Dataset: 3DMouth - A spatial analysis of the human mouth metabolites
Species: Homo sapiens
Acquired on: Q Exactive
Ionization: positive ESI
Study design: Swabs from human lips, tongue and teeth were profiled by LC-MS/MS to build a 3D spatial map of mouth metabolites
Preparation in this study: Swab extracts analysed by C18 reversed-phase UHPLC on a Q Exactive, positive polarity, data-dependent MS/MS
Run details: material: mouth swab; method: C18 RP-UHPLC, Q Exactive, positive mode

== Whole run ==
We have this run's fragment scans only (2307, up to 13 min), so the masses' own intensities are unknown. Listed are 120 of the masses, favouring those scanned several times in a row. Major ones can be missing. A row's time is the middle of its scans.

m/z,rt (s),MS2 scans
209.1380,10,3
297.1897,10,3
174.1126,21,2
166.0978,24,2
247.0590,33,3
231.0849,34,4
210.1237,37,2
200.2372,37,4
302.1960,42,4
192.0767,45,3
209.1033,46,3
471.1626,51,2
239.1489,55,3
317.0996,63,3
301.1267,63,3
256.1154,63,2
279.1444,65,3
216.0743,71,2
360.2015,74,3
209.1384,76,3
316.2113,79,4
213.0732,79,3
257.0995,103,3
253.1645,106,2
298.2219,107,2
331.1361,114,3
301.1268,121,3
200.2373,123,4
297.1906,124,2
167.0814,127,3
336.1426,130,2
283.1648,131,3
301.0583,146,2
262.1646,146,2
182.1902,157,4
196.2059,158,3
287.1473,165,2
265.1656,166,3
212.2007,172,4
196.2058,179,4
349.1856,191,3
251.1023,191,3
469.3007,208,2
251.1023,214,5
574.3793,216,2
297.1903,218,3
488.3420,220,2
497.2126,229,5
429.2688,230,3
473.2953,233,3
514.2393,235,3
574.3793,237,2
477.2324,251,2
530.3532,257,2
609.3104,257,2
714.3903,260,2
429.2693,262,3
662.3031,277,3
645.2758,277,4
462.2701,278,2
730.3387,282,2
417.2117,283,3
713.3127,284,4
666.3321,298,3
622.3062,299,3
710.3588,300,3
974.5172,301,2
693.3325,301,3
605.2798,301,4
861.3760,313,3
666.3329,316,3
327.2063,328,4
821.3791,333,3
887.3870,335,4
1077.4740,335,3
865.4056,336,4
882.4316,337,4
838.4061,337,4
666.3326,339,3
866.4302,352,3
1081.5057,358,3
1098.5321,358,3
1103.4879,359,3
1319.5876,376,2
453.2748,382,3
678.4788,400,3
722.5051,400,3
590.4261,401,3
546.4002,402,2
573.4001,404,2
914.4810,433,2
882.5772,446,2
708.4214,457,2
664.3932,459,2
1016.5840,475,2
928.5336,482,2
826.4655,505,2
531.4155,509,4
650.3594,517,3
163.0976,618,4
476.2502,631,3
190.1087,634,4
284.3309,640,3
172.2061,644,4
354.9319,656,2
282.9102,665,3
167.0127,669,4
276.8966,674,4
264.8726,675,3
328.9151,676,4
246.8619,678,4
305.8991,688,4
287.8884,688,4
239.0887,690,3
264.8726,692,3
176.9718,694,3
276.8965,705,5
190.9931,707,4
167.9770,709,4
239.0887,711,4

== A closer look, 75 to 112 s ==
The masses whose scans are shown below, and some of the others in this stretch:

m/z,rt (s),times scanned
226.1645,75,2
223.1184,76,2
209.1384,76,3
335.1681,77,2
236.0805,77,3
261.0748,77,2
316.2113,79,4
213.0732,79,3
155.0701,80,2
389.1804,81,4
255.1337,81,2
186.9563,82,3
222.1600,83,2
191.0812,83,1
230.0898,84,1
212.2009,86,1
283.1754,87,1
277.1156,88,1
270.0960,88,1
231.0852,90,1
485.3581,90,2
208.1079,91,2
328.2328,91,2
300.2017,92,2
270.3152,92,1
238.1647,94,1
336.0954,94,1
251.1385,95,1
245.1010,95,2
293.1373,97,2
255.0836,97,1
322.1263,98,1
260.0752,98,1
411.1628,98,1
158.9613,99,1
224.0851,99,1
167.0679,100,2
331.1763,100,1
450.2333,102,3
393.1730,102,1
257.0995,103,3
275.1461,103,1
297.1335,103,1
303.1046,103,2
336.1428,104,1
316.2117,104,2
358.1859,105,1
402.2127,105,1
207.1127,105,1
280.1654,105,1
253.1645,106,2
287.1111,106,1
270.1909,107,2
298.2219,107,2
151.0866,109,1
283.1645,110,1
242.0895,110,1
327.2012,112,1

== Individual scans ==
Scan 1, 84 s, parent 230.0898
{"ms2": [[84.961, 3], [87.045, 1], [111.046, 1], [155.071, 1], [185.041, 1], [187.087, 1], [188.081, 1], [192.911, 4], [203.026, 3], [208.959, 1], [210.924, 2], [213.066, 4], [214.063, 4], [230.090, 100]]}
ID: Ion formula C10H13N3NaO2+; adduct and structure open. This ion alone may not settle the call.

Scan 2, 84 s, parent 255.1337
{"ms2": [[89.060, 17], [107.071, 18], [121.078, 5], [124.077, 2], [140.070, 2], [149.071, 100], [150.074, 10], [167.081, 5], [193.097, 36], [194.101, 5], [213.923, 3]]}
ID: Tentatively Cc1ccc(NC(=O)OCCOCCO)cc1N or a related isomer (C12H18N2O4, [M+H]+). Class: Benzene and substituted derivatives.
Peak assignments:
- m/z 193.097 C10H13N2O2+ (loss of C2H6O2)
- m/z 167.081 C8H11N2O2+ (loss of C4H8O2)
- m/z 149.071 C8H9N2O+
- m/z 121.078 C7H9N2+
- m/z 107.071 C4H11O3+
- m/z 89.060 C4H9O2+
Chance of each structure for C12H18N2O4 [M+H]+:
- Cc1ccc(NC(=O)OCCOCCO)cc1N, p=0.39
- Cc1ccc(N)cc1NC(=O)OCCOCCO, p=0.21
- Cc1c(N)cccc1NC(=O)OCCOCCO, p=0.15
- not listed, p=0.25

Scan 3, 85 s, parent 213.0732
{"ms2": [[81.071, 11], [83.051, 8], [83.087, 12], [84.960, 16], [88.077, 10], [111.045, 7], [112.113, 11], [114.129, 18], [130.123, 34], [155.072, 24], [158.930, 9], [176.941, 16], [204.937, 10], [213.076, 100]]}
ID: Best ion formula, uncertain: C8H14NaO5+. This scan alone may not settle the call.

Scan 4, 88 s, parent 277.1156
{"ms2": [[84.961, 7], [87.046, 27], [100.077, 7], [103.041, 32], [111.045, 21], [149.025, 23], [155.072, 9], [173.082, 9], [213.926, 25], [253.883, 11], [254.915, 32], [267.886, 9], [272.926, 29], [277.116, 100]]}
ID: Ion formula C12H18N2NaO4+; adduct and structure open. Class: Benzene and substituted derivatives. This ion alone may not settle the call.
Peak assignments:
- m/z 277.116 C12H18N2NaO4+ (precursor)
- m/z 149.025 C8H5O3+
- m/z 111.045 C6H7O2+
- m/z 103.041 C4H7O3+
- m/z 100.077 C5H10NO+
- m/z 87.046 C4H7O2+

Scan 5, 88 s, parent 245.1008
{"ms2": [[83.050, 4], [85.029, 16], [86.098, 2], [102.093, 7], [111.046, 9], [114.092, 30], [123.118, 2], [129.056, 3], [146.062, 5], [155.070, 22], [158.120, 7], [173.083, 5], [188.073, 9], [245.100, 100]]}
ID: Best ion formula, uncertain: C10H14N4NaO2+. This scan alone may not settle the call.
Peak assignments:
- m/z 245.100 C10H14N4NaO2+ (precursor)
- m/z 146.062 C9H8NO+ (loss of CH6N3NaO)
- m/z 114.092 C6H12NO+
- m/z 111.046 C6H7O2+
- m/z 102.093 C5H12NO+
- m/z 86.098 C5H12N+
- m/z 85.029 C4H5O2+
- m/z 83.050 C5H7O+

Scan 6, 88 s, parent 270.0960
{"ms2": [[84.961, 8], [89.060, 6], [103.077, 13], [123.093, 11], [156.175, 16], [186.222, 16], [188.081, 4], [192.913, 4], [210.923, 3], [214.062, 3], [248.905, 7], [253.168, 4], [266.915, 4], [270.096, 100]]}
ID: By mass alone: 123.093 C7H11N2+, 89.060 C4H9O2+. Commonly read as 89.060 (polyethylene glycol unit), though other structures fit. Formula: undetermined. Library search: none.

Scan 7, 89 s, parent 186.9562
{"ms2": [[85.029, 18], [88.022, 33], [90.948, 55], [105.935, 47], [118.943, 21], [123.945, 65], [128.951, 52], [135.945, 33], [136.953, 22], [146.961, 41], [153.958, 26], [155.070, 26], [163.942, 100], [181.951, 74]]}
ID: Likely inorganic or metal-containing ion.

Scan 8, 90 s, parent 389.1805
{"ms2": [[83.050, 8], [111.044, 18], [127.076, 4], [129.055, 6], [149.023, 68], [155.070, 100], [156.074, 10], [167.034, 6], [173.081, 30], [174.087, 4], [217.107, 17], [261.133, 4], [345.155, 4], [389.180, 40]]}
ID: Tentatively 1,4,7,14,17-pentaoxacyclotricosane-8,13,18,23-tetrone, O=C1CCCCC(=O)OCCOC(=O)CCCCC(=O)OCCOCCO1 (C18H28O9, [M+H]+).
Peak assignments:
- m/z 389.180 C18H29O9+ (precursor)
- m/z 345.155 C16H25O8+ (loss of C2H4O)
- m/z 261.133 C12H21O6+
- m/z 217.107 C10H17O5+
- m/z 167.034 C8H7O4+
- m/z 149.023 C8H5O3+
- m/z 129.055 C6H9O3+
- m/z 127.076 C7H11O2+
- m/z 111.044 C6H7O2+
- m/z 83.050 C5H7O+
Chance of each structure for C18H28O9 [M+H]+:
- 1,4,7,14,17-pentaoxacyclotricosane-8,13,18,23-tetrone, O=C1CCCCC(=O)OCCOC(=O)CCCCC(=O)OCCOCCO1, p=0.65
- not listed, p=0.35

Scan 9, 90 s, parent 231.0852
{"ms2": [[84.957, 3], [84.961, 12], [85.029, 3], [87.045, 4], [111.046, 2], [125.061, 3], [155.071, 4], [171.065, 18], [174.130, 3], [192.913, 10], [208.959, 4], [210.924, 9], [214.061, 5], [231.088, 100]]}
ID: Best ion formula, uncertain: C9H12N4NaO2+. This spectrum alone may not be enough to confirm it.

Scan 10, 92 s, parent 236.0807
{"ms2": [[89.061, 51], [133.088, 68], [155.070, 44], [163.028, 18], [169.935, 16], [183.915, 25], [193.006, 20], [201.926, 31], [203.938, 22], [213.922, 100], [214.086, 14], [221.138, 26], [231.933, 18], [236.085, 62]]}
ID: By mass alone: 89.061 C4H9O2+. Commonly read as 89.061 (polyethylene glycol unit), though other structures fit. Formula: undetermined. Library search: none.

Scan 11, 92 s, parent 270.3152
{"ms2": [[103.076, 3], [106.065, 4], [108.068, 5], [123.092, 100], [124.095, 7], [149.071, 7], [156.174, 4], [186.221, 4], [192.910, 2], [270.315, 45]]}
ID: Best ion formula, uncertain: C18H40N+. This scan alone may not settle the call. Some main peaks are unassigned, so the spectrum may be mixed.

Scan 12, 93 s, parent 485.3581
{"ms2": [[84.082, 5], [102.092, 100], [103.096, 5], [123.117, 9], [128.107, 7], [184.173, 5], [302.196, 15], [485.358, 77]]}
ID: [M+H]+ of C26H48N2O6, probably CC1(C)CC(OC(=O)CCC(=O)OC2CC(C)(C)N(CCO)C(C)(C)C2)CC(C)(C)N1CCO. Class: Piperidines.
Peak assignments:
- m/z 485.358 C26H49N2O6+ (precursor)
- m/z 302.196 C15H28NO5+ (piece *OC(=O)CCC(=O)OC1CC(C)(C)N(CCO)C(C)(C)C1)
- m/z 128.107 C7H14NO+
- m/z 123.117 C9H15+
- m/z 102.092 C5H12NO+
- m/z 84.082 C5H10N+ tetrahydropyridinium (piperidine type)
Chance of each structure for C26H48N2O6 [M+H]+:
- CC1(C)CC(OC(=O)CCC(=O)OC2CC(C)(C)N(CCO)C(C)(C)C2)CC(C)(C)N1CCO, p=0.72
- CCON1C(C)(C)CC(OC(=O)CCC(=O)OC2CC(C)(C)N(OCC)C(C)(C)C2)CC1(C)C, p=0.04
- not listed, p=0.24

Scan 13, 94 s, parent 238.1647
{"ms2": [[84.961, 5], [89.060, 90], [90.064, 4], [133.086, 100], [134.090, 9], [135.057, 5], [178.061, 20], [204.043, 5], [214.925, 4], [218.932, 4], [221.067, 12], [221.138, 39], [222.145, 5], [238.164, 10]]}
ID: Tentatively 15-Crown-5, C1COCCOCCOCCOCCO1 (C10H20O5, [M+NH4]+). Class: Organooxygen compounds.
Peak assignments:
- m/z 238.164 C10H24NO5+ (precursor)
- m/z 221.138 C10H21O5+ (loss of NH3)
- m/z 89.060 C4H9O2+
Chance of each structure:
- 15-Crown-5, C1COCCOCCOCCOCCO1 as [M+NH4]+, p=0.59
- 2-[2-[2-[2-(2-aminoethoxy)ethoxy]ethoxy]ethoxy]ethanol, NCCOCCOCCOCCOCCO as [M+H]+, p=0.05
- not listed, p=0.36

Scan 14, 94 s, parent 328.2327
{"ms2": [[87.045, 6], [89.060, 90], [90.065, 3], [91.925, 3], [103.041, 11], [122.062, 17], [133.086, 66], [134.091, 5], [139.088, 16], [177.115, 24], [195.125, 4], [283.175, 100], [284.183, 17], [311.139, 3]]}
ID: Best ion formula, uncertain: C14H34NO7+. Class: Organooxygen compounds.
Peak assignments:
- m/z 283.175 C12H27O7+ (loss of C2H7N)
- m/z 103.041 C4H7O3+
- m/z 89.060 C4H9O2+
- m/z 87.045 C4H7O2+

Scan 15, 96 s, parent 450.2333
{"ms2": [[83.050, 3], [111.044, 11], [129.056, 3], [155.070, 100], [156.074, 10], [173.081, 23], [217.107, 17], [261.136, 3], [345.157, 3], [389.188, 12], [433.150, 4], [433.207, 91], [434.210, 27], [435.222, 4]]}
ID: [M+NH4]+ of C20H32O10, probably 1,4,7,14,17,20-hexaoxacyclohexacosane-8,13,21,26-tetrone, O=C1CCCCC(=O)OCCOCCOC(=O)CCCCC(=O)OCCOCCO1. Class: Carboxylic acids and derivatives.
Peak assignments:
- m/z 433.207 C20H33O10+ (loss of NH3)
- m/z 217.107 C10H17O5+
- m/z 111.044 C6H7O2+
Chance of each structure for C20H32O10 [M+NH4]+:
- 1,4,7,14,17,20-hexaoxacyclohexacosane-8,13,21,26-tetrone, O=C1CCCCC(=O)OCCOCCOC(=O)CCCCC(=O)OCCOCCO1, p=0.73
- not listed, p=0.27

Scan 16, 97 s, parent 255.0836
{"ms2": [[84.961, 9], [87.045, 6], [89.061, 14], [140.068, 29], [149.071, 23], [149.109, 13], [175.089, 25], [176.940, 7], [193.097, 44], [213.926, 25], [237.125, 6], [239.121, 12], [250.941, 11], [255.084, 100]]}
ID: By mass alone: 89.061 C4H9O2+, 87.045 C4H7O2+. Commonly read as 89.061 (polyethylene glycol unit), though other structures fit. Formula: undetermined. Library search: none.

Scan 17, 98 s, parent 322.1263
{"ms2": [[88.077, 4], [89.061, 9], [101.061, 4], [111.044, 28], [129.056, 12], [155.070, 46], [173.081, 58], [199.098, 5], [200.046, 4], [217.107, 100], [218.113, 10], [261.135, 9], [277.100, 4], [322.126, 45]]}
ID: By mass alone: 89.061 C4H9O2+. Ranked ion formulas (unconfirmed): C16H20NO6+ 0.17. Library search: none.

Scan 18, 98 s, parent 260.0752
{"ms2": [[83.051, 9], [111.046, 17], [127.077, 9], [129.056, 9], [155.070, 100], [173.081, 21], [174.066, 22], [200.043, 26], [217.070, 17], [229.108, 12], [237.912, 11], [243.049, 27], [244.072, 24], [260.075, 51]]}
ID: C9H11N5NaO3+; most likely C9H11N5O3 as [M+Na]+. No structure assigned. This scan alone may not settle the call.
Peak assignments:
- m/z 260.075 C9H11N5NaO3+ (precursor)
- m/z 243.049 C9H8N4NaO3+ (loss of NH3)
- m/z 217.070 C8H10N4NaO2+ (loss of HNCO)
- m/z 200.043 C8H7N3NaO2+ (loss of CH4N2O)
- m/z 129.056 C6H9O3+
- m/z 111.046 C6H7O2+
- m/z 83.051 C5H7O+

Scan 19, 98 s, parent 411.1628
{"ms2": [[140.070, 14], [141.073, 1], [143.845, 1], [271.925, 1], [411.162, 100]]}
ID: Ion formula C18H28NaO9+; adduct and structure open. This ion alone may not settle the call.

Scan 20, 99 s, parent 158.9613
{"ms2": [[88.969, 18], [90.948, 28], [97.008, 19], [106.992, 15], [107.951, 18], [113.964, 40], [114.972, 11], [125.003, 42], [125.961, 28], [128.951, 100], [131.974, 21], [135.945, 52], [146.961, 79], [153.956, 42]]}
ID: Likely salt cluster ion.

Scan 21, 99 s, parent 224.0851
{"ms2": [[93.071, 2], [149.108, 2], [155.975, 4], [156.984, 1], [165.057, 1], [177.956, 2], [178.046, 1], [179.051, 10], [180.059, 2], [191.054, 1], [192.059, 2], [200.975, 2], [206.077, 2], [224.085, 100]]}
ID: Reads as calcium adduct ion (CaC8H21O2Cl+).

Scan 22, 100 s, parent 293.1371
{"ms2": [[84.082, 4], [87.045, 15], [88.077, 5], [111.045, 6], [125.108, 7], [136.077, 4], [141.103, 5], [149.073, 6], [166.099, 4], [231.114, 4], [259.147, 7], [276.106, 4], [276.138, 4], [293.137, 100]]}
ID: By mass alone: 125.108 C7H13N2+, 88.077 C4H10NO+, 87.045 C4H7O2+, 84.082 C5H10N+. Commonly read as 84.082 (lysine or pipecolate immonium), though other structures fit. Formula: undetermined. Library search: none.

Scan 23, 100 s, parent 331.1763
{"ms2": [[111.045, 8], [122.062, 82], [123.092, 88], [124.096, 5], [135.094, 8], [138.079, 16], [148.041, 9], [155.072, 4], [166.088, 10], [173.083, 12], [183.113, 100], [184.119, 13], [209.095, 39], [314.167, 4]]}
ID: Ranked ion formulas (unconfirmed): C17H23N4O3+ 0.32. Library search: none.

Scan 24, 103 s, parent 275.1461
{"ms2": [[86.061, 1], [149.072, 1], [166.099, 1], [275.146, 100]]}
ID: Best ion formula, uncertain: C11H24NaO6+. This ion alone may not settle the call.

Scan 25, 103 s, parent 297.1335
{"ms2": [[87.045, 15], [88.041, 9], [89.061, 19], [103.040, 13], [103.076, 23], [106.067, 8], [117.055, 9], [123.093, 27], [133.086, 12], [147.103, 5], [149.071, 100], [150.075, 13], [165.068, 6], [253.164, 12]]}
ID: Possibly a dimer of the ion at 149.071. By mass alone: 123.093 C7H11N2+, 117.055 C5H9O3+, 89.061 C4H9O2+, 88.041 C3H6NO2+, 87.045 C4H7O2+. Commonly read as 89.061 (polyethylene glycol unit), though other structures fit. Formula: undetermined. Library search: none.

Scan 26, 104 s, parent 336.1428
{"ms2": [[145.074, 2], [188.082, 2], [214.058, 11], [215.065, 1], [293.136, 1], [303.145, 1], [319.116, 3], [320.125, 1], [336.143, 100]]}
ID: C16H19N5NaO2+; most likely C16H19N5O2 as [M+Na]+. No structure assigned.
Peak assignments:
- m/z 336.143 C16H19N5NaO2+ (precursor)
- m/z 319.116 C16H16N4NaO2+ (loss of NH3)
- m/z 293.136 C15H18N4NaO+ (loss of HNCO)
- m/z 214.058 C9H9N3NaO2+
- m/z 188.082 C10H10N3O+

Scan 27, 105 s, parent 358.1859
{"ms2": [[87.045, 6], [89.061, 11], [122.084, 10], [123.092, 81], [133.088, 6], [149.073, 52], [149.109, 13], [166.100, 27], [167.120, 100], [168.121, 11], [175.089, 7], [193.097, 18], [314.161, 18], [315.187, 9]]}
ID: C18H24N5O3+; most likely C18H23N5O3 as [M+H]+. No structure assigned.
Peak assignments:
- m/z 314.161 C16H20N5O2+ (loss of C2H4O)
- m/z 193.097 C10H13N2O2+
- m/z 167.120 C9H15N2O+
- m/z 149.109 C9H13N2+
- m/z 149.073 C8H9N2O+
- m/z 123.092 C7H11N2+
- m/z 87.045 C4H7O2+

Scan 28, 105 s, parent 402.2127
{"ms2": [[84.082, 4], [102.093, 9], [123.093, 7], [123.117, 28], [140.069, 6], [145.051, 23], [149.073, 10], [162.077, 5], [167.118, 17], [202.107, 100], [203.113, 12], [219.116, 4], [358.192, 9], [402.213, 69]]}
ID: C19H32NO8+; most likely C19H31NO8 as [M+H]+. No structure assigned. Class: Carboxylic acids and derivatives. This scan alone may not settle the call.
Peak assignments:
- m/z 402.213 C19H32NO8+ (precursor)
- m/z 219.116 C17H15+
- m/z 202.107 C9H16NO4+
- m/z 162.077 C6H12NO4+
- m/z 145.051 C6H9O4+
- m/z 123.117 C9H15+
- m/z 102.093 C5H12NO+
- m/z 84.082 C5H10N+
Chance of each structure for C19H31NO8 [M+H]+:
- CC1(C)CC(OC(=O)CCC(=O)O)CC(C)(C)N1CCOC(=O)CCC(=O)O (in silico), p=0.20
- not listed, p=0.80

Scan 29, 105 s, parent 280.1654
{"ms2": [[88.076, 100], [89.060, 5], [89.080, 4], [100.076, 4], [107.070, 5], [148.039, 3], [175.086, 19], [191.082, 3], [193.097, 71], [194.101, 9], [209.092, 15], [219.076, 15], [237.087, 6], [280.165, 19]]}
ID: C14H22N3O3+; most likely C14H21N3O3 as [M+H]+. No structure assigned.
Peak assignments:
- m/z 280.165 C14H22N3O3+ (precursor)
- m/z 209.092 C10H13N2O3+ (loss of C4H9N)
- m/z 193.097 C10H13N2O2+ (loss of C4H9NO)
- m/z 175.086 C10H11N2O+
- m/z 107.070 C4H11O3+
- m/z 88.076 C4H10NO+

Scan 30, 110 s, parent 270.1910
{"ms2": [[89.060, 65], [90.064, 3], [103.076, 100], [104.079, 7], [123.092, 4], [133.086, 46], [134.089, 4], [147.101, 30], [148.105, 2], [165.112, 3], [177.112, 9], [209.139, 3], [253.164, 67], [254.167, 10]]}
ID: 2,5,8,11,14-Pentaoxahexadecan-16-ol, COCCOCCOCCOCCOCCO; C11H24O6, [M+NH4]+. No standard was run. Class: Organooxygen compounds.
Peak assignments:
- m/z 253.164 C11H25O6+ (loss of NH3)
- m/z 177.112 C8H17O4+
- m/z 147.101 C7H15O3+ (piece *CCOCCOCCOC)
- m/z 103.076 C5H11O2+ (piece *CCOCCOC)
- m/z 89.060 C4H9O2+
Chance of each structure for C11H24O6 [M+NH4]+:
- 2,5,8,11,14-Pentaoxahexadecan-16-ol, COCCOCCOCCOCCOCCO, p=0.95
- not listed, p=0.05

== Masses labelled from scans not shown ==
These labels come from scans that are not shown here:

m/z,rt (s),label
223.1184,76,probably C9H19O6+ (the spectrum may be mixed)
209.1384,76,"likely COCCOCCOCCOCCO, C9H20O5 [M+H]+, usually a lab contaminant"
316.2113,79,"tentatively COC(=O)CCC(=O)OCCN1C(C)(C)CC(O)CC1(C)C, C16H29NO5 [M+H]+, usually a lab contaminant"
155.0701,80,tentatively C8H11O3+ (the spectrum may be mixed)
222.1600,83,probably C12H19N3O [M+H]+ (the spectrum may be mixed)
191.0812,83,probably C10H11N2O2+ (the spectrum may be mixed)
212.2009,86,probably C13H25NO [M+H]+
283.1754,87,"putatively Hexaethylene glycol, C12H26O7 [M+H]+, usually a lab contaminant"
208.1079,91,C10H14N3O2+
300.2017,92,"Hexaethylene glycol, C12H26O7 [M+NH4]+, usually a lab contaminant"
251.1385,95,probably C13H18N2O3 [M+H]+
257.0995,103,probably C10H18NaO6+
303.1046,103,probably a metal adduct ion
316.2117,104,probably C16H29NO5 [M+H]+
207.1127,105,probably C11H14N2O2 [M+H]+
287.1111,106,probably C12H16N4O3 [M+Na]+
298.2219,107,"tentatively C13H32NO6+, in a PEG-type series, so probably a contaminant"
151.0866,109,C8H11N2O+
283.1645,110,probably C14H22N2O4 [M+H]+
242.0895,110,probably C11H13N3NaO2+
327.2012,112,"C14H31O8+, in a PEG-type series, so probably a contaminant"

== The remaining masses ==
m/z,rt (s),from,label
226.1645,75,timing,"probably [M+NH4]+ of the molecule that gives 209.1384 (likely COCCOCCOCCOCCO), usually a lab contaminant"
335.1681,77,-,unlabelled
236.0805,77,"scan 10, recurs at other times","unlabelled (perhaps background, or a peak's tail)"
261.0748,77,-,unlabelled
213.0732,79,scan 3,tentatively C8H14NaO5+
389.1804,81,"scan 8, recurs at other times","tentatively 1,4,7,14,17-pentaoxacyclotricosane-8,13,18,23-tetrone, C18H28O9 [M+H]+, usually a lab contaminant (perhaps background, or a peak's tail)"
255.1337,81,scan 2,"tentatively Cc1ccc(NC(=O)OCCOCCO)cc1N or an isomer, C12H18N2O4 [M+H]+"
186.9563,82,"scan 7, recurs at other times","probably an inorganic or metal-containing ion (perhaps background, or a peak's tail)"
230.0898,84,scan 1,probably C10H13N3NaO2+
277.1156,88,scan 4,probably C12H18N2NaO4+
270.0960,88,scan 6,unlabelled
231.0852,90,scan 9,tentatively C9H12N4NaO2+
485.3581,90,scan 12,"likely CC1(C)CC(OC(=O)CCC(=O)OC2CC(C)(C)N(CCO)C(C)(C)C2)CC(C)(C)N1CCO, C26H48N2O6 [M+H]+, usually a lab contaminant"
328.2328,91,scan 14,tentatively C14H34NO7+
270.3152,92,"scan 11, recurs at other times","tentatively C18H40N+ (the spectrum may be mixed) (perhaps background, or a peak's tail)"
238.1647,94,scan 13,"tentatively 15-Crown-5, C10H20O5 [M+NH4]+, usually a lab contaminant"
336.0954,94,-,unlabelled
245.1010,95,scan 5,tentatively C10H14N4NaO2+
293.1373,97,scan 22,unlabelled
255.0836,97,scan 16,unlabelled
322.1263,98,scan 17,unlabelled
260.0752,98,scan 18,probably C9H11N5O3 [M+Na]+
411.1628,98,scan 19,probably C18H28NaO9+
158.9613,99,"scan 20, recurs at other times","probably a salt cluster ion (perhaps background, or a peak's tail)"
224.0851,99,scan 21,probably a calcium adduct ion
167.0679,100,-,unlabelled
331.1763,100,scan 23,unlabelled
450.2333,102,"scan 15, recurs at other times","likely 1,4,7,14,17,20-hexaoxacyclohexacosane-8,13,21,26-tetrone, C20H32O10 [M+NH4]+, usually a lab contaminant (perhaps background, or a peak's tail)"
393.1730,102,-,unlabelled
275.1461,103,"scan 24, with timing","probably [M+Na]+ of the molecule that gives 270.1909 (2,5,8,11,14-Pentaoxahexadecan-16-ol), usually a lab contaminant"
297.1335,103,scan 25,unlabelled
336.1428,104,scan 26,probably C16H19N5O2 [M+Na]+
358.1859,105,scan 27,probably C18H23N5O3 [M+H]+
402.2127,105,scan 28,probably C19H31NO8 [M+H]+
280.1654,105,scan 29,probably C14H21N3O3 [M+H]+
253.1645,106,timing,"probably [M+H]+ of the molecule that gives 270.1909 (2,5,8,11,14-Pentaoxahexadecan-16-ol), usually a lab contaminant"
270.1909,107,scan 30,"2,5,8,11,14-Pentaoxahexadecan-16-ol, C11H24O6 [M+NH4]+, usually a lab contaminant"

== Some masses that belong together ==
- At 76 s, 2 masses probably come from one molecule, likely COCCOCCOCCOCCO (C9H20O5), usually a lab contaminant: 209.1384 [M+H]+ and 226.1645 [M+NH4]+.
- At 107 s, 3 masses probably come from one molecule, 2,5,8,11,14-Pentaoxahexadecan-16-ol (C11H24O6), usually a lab contaminant: 270.1909 [M+NH4]+, 253.1645 [M+H]+ and 275.1461 [M+Na]+.